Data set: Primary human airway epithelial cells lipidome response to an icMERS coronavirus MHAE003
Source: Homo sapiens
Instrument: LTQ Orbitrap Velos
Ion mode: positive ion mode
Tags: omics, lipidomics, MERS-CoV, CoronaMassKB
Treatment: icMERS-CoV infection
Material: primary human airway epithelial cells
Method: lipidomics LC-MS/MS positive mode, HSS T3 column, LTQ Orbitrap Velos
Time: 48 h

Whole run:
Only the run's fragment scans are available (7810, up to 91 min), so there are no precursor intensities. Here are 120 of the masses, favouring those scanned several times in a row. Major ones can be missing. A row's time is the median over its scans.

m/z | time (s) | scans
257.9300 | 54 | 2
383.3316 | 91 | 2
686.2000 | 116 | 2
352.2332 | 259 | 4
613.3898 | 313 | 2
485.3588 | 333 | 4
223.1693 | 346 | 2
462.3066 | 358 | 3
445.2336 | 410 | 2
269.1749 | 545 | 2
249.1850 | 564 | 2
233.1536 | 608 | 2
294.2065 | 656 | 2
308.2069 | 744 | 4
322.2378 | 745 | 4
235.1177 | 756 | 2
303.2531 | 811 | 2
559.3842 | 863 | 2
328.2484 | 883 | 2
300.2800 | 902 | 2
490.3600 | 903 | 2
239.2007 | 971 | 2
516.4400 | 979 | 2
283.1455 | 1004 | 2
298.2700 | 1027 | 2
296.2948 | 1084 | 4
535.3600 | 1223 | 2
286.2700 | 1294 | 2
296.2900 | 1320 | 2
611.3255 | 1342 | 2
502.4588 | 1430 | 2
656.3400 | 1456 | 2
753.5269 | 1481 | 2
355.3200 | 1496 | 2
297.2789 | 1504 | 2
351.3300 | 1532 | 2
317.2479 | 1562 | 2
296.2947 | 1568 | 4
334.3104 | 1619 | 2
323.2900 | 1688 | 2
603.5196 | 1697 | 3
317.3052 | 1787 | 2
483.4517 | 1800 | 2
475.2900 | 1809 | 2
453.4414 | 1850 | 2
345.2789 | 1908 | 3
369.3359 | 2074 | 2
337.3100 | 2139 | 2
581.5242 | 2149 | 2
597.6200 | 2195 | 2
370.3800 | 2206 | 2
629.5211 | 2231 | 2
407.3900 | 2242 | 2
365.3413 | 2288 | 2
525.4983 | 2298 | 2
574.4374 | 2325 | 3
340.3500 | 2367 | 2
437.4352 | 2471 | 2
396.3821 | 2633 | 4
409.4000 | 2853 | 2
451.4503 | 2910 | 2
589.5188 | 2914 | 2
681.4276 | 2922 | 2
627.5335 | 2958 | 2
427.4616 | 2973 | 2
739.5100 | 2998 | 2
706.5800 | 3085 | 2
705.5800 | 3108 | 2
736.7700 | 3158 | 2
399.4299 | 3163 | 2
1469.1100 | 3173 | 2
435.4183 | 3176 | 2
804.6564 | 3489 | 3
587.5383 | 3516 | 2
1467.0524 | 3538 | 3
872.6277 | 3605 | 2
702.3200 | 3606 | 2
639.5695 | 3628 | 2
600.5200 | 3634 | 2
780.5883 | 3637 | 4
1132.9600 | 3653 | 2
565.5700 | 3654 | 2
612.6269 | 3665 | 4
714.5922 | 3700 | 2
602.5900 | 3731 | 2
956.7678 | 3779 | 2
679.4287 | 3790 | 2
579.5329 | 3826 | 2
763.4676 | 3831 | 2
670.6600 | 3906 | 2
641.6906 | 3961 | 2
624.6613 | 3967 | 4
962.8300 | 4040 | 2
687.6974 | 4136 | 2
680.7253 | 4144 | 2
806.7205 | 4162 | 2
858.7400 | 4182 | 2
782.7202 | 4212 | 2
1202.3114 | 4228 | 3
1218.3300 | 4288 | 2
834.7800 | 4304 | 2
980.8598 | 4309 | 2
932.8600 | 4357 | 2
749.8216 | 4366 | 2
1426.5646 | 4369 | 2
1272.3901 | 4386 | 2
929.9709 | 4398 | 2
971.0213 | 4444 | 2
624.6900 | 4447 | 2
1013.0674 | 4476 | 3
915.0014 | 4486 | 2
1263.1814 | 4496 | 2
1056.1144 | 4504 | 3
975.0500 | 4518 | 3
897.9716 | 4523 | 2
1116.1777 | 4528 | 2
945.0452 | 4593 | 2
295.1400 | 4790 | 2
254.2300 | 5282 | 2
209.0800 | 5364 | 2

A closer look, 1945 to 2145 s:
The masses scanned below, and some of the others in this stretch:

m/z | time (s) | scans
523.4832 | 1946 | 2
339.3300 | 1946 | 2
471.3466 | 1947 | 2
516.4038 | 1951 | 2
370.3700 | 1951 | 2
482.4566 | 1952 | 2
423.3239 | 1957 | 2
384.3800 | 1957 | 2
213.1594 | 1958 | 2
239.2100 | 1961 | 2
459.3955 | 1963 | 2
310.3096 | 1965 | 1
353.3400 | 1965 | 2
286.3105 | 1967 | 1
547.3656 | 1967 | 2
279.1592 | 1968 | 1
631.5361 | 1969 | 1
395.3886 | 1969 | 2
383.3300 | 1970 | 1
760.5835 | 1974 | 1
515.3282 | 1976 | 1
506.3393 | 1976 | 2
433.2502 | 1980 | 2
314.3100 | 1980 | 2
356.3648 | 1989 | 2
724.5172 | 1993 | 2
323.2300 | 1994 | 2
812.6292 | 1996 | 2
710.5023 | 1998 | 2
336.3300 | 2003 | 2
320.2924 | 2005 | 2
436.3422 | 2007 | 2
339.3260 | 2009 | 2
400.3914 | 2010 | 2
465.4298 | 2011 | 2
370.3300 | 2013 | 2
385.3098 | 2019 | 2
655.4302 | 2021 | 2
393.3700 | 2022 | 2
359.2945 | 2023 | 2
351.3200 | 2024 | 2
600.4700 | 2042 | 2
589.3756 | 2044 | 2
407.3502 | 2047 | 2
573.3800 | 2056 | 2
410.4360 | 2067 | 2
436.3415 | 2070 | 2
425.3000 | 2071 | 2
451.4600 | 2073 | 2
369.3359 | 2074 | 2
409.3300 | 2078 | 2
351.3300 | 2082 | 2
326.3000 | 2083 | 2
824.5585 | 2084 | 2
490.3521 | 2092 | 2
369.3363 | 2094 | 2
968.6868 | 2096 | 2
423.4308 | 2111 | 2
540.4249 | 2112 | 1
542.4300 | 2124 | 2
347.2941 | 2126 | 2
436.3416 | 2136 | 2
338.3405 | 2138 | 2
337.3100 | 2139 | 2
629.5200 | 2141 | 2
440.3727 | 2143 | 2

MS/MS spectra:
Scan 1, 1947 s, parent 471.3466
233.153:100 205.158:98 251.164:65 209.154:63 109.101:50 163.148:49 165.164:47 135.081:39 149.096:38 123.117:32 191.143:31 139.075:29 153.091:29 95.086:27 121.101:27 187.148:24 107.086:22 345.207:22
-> The ion is C30H47O4+.
Assigned peaks: 95.086 C7H11+ | 107.086 C8H11+ | 109.101 C8H13+ | 121.101 C9H13+ | 123.117 C9H15+ | 135.081 C9H11O+ | 139.075 C8H11O2+ | 149.096 C10H13O+ | 153.091 C9H13O2+ | 163.148 C12H19+ | 165.164 C12H21+ | 187.148 C14H19+ | 191.143 C13H19O+ | 205.158 C14H21O+ | 209.154 C13H21O2+ | 233.153 C15H21O2+ | 251.164 C15H23O3+ | 345.207 C21H29O4+

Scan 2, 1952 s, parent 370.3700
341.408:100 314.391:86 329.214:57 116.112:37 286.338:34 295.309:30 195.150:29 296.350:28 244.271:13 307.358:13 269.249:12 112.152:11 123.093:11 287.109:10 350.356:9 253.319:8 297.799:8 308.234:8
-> Ion formula probably C23H48NO2+. This scan alone may not settle the call. Some main peaks are unassigned, so the spectrum may be mixed.

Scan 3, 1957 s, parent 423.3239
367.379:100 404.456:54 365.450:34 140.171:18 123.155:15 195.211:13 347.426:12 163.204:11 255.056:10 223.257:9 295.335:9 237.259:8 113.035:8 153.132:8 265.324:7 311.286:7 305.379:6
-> Ion formula probably C27H44NaO2+. Another ion of the same compound would help confirm this.

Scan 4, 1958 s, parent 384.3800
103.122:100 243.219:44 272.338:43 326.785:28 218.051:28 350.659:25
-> Ion formula probably C24H50NO2+. This scan alone may not settle the call. Some main peaks are unassigned, so the spectrum may be mixed.

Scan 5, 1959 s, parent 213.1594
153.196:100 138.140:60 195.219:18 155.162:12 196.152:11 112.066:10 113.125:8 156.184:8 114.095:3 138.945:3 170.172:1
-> Ion formula probably C11H21N2O2+. Some main peaks are unassigned, so the spectrum may be mixed.

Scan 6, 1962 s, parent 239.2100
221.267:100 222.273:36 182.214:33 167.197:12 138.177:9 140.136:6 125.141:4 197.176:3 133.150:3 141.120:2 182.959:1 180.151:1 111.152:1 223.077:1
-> The ion is C14H27N2O+. This scan alone may not settle the call. Some main peaks are unassigned, so the spectrum may be mixed.

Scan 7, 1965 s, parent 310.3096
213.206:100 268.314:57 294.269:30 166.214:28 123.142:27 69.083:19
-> Ion formula probably C20H40NO+. Some main peaks are unassigned, so the spectrum may be mixed.

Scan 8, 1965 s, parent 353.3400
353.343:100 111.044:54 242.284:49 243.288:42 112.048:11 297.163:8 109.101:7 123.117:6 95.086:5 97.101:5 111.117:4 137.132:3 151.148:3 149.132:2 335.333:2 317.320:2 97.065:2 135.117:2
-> Low-mass fragments fit 137.132 C10H17+, 123.117 C9H15+, 111.117 C8H15+, 109.101 C8H13+, 97.101 C7H13+, 95.086 C7H11+. Formula: undetermined. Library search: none.

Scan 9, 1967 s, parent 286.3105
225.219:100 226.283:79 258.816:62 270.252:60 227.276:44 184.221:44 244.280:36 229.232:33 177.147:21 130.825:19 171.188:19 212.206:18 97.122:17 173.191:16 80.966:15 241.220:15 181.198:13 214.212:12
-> Ion formula probably C18H40NO+. This scan alone may not settle the call. Some main peaks are unassigned, so the spectrum may be mixed.

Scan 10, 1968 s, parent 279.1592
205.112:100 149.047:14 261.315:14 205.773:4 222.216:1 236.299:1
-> Ion formula probably C16H23O4+. This scan alone may not settle the call. Some main peaks are unassigned, so the spectrum may be mixed.

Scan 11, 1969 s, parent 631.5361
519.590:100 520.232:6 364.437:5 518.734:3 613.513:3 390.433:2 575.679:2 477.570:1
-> Likely inorganic or metal-containing ion. This scan alone may not settle the call.

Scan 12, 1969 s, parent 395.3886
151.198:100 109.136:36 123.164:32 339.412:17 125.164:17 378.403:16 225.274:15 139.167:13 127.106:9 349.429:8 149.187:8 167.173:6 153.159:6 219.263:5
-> The ion is C26H51O2+. This scan alone may not settle the call. Some main peaks are unassigned, so the spectrum may be mixed.

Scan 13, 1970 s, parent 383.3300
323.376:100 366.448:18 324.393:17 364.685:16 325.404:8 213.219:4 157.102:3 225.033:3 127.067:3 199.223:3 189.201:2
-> Ion formula probably C27H43O+. This scan alone may not settle the call. Some main peaks are unassigned, so the spectrum may be mixed.

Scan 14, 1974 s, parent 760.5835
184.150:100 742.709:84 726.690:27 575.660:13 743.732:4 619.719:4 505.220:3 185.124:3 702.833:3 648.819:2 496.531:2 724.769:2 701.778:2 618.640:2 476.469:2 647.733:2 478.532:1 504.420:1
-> Ion formula probably C42H83NO8P+. This scan alone may not settle the call. Some main peaks are unassigned, so the spectrum may be mixed.

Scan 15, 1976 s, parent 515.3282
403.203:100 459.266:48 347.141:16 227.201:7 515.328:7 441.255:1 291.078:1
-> C31H48O4P+; most likely C31H47O4P as [M+H]+. No structure assigned.
Assigned peaks: 347.141 C19H24O4P+ | 403.203 C23H32O4P+ | 459.266 C27H40O4P+ (C4H8 lost) | 515.328 precursor

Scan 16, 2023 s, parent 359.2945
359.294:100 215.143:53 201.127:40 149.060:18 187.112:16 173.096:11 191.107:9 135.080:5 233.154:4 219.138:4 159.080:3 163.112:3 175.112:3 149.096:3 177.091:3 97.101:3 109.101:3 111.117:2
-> Ion formula probably C24H39O2+. The call may need more than this one scan.
Assigned peaks: 97.101 C7H13+ | 109.101 C8H13+ | 111.117 C8H15+ | 135.080 C9H11O+ | 149.060 C9H9O2+ | 149.096 C10H13O+ | 159.080 C11H11O+ | 163.112 C11H15O+ | 173.096 C12H13O+ | 175.112 C12H15O+ | 177.091 C11H13O2+ | 187.112 C13H15O+ | 191.107 C12H15O2+ | 201.127 C14H17O+ | 215.143 C15H19O+ | 219.138 C14H19O2+ | 233.154 C15H21O2+ | 359.294 precursor

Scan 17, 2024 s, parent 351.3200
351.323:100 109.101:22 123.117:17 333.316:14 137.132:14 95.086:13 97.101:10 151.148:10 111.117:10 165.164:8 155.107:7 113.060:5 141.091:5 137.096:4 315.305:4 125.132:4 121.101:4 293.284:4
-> Low-mass fragments fit 151.148 C11H19+, 137.132 C10H17+, 125.132 C9H17+, 123.117 C9H15+, 121.101 C9H13+, 111.117 C8H15+, 109.101 C8H13+, 97.101 C7H13+, 95.086 C7H11+. Formula: undetermined. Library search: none.

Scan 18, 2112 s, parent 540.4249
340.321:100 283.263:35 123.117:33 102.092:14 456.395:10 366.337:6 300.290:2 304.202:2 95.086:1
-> C31H58NO6+; most likely C31H57NO6 as [M+H]+. No structure assigned. Likely class: Fatty Acyls.
Assigned peaks: 102.092 C5H12NO+ | 123.117 C9H15+ | 283.263 C18H35O2+ | 340.321 C21H42NO2+ | 366.337 C23H44NO2+
Ranked candidates for C31H57NO6 [M+H]+: CCCCCCCCCCCCCCCC(=O)OCCN1C(C)(C)CC(OC(=O)CCC(=O)O)CC1(C)C (in silico), p=23% | other, p=77%

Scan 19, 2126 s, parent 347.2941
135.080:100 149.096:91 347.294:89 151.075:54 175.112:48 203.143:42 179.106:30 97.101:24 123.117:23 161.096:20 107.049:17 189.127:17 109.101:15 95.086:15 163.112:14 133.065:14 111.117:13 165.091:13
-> The ion is C23H39O2+.
Assigned peaks: 95.086 C7H11+ | 97.101 C7H13+ | 107.049 C7H7O+ | 109.101 C8H13+ | 111.117 C8H15+ | 123.117 C9H15+ | 133.065 C9H9O+ | 135.080 C9H11O+ | 149.096 C10H13O+ | 151.075 C9H11O2+ | 161.096 C11H13O+ | 163.112 C11H15O+ | 165.091 C10H13O2+ | 175.112 C12H15O+ | 179.106 C11H15O2+ | 189.127 C13H17O+ | 203.143 C14H19O+ | 347.294 precursor

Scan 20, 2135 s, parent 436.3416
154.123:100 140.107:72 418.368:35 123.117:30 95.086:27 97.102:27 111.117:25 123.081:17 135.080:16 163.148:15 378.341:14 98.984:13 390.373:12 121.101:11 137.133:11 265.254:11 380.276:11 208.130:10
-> Ion formula probably C26H46NO4+.
Assigned peaks: 95.086 C7H11+ | 97.102 C7H13+ | 111.117 C8H15+ | 121.101 C9H13+ | 123.081 C8H11O+ | 123.117 C9H15+ | 135.080 C9H11O+ | 137.133 C10H17+ | 154.123 C9H16NO+ | 163.148 C12H19+ | 265.254 C18H33O+

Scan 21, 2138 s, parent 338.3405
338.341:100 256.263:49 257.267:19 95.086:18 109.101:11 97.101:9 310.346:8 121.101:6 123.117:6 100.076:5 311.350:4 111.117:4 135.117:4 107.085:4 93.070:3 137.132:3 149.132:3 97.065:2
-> Ion formula probably C22H44NO+.
Assigned peaks: 93.070 C7H9+ | 95.086 C7H11+ | 97.065 C6H9O+ | 97.101 C7H13+ | 100.076 C5H10NO+ | 107.085 C8H11+ | 109.101 C8H13+ | 111.117 C8H15+ | 121.101 C9H13+ | 123.117 C9H15+ | 135.117 C10H15+ | 137.132 C10H17+ | 149.132 C11H17+ | 256.263 C16H34NO+ (C6H10 lost) | 310.346 C21H44N+ (CO lost) | 338.341 precursor

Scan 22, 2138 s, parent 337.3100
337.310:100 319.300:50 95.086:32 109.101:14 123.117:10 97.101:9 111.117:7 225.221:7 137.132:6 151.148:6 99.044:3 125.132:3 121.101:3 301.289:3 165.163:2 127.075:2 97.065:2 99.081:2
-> Tentatively the lipid FA 22:2 (C22H40O2, [M+H]+).
Assigned peaks: 95.086 C7H11+ | 97.065 C6H9O+ | 97.101 C7H13+ | 99.044 C5H7O2+ | 109.101 C8H13+ | 111.117 C8H15+ | 121.101 C9H13+ | 123.117 C9H15+ | 125.132 C9H17+ | 127.075 C7H11O2+ | 137.132 C10H17+ | 151.148 C11H19+ | 165.163 C12H21+ | 225.221 C15H29O+ | 301.289 C22H37+ (2 H2O lost) | 319.300 C22H39O+ (H2O lost) | 337.310 precursor

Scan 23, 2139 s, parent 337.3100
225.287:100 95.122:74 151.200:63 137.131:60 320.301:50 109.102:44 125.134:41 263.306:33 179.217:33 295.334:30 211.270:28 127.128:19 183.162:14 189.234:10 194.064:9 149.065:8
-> The ion is C22H41O2+. This scan alone may not settle the call. Some main peaks are unassigned, so the spectrum may be mixed.

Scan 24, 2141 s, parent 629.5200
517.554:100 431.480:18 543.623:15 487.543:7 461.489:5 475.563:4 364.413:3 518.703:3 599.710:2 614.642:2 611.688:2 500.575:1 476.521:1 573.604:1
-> Likely inorganic or metal-containing ion. This scan alone may not settle the call.

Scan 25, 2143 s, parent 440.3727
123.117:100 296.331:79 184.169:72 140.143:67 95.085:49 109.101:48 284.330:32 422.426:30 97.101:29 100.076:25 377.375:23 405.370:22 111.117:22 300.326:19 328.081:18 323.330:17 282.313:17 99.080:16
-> Ion formula probably C26H50NO4+.
Assigned peaks: 95.085 C7H11+ | 97.101 C7H13+ | 99.080 C6H11O+ | 100.076 C5H10NO+ | 109.101 C8H13+ | 111.117 C8H15+ | 123.117 C9H15+ | 140.143 C9H18N+ | 184.169 C11H22NO+ | 284.330 C19H42N+ | 296.331 C20H42N+ | 300.326 C19H42NO+ | 323.330 C22H43O+

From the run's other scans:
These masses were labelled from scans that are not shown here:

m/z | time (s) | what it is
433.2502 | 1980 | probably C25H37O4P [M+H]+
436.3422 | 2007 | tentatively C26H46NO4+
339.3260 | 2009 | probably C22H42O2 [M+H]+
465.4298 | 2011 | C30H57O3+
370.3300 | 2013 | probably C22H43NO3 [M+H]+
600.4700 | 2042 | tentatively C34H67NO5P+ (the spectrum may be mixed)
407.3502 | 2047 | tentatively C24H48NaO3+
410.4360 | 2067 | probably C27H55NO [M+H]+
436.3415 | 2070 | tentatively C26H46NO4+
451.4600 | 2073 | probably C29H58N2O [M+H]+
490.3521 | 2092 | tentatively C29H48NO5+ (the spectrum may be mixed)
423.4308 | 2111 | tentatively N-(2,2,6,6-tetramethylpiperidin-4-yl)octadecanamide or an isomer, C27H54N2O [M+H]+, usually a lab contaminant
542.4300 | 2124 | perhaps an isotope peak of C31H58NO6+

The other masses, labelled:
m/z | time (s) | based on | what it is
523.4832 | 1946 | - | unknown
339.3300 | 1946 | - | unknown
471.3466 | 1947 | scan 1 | C30H47O4+
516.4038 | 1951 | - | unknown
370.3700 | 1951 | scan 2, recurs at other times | tentatively C23H48NO2+ (the spectrum may be mixed) (perhaps background, or a peak's tail)
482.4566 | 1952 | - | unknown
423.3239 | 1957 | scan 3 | tentatively C27H44NaO2+
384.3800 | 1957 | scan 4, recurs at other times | tentatively C24H50NO2+ (the spectrum may be mixed) (perhaps background, or a peak's tail)
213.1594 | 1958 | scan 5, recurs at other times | tentatively C11H21N2O2+ (the spectrum may be mixed) (perhaps background, or a peak's tail)
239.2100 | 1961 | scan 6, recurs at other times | probably C14H27N2O+ (the spectrum may be mixed) (perhaps background, or a peak's tail)
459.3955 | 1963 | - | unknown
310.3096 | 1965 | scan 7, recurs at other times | tentatively C20H40NO+ (the spectrum may be mixed) (perhaps background, or a peak's tail)
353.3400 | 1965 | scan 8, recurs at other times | unknown (perhaps background, or a peak's tail)
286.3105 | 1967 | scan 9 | tentatively C18H40NO+ (the spectrum may be mixed)
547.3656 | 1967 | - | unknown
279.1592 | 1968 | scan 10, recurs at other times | tentatively C16H23O4+ (the spectrum may be mixed) (perhaps background, or a peak's tail)
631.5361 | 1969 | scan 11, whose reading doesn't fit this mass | unknown
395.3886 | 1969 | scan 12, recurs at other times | probably C26H51O2+ (the spectrum may be mixed) (perhaps background, or a peak's tail)
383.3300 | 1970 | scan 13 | tentatively C27H43O+ (the spectrum may be mixed)
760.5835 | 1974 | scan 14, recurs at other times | tentatively C42H83NO8P+ (the spectrum may be mixed) (perhaps background, or a peak's tail)
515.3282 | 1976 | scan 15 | probably C31H47O4P [M+H]+
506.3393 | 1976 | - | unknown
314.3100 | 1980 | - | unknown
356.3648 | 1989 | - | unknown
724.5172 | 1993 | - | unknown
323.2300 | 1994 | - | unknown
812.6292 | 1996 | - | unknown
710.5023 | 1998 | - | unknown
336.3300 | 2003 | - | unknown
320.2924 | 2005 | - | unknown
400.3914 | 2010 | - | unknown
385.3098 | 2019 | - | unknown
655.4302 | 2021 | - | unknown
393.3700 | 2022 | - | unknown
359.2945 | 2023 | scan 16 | tentatively C24H39O2+
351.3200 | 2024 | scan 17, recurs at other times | unknown (perhaps background, or a peak's tail)
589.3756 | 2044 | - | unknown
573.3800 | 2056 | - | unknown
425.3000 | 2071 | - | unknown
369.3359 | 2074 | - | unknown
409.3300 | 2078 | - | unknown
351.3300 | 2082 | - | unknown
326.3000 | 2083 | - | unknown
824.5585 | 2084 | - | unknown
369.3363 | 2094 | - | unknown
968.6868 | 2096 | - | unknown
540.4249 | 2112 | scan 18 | probably C31H57NO6 [M+H]+
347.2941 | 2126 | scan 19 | C23H39O2+
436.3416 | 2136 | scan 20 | tentatively C26H46NO4+
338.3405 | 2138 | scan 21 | tentatively C22H44NO+
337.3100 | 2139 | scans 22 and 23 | tentatively FA 22:2, C22H40O2 [M+H]+
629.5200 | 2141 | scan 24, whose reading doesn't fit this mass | unknown
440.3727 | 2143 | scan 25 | tentatively C26H50NO4+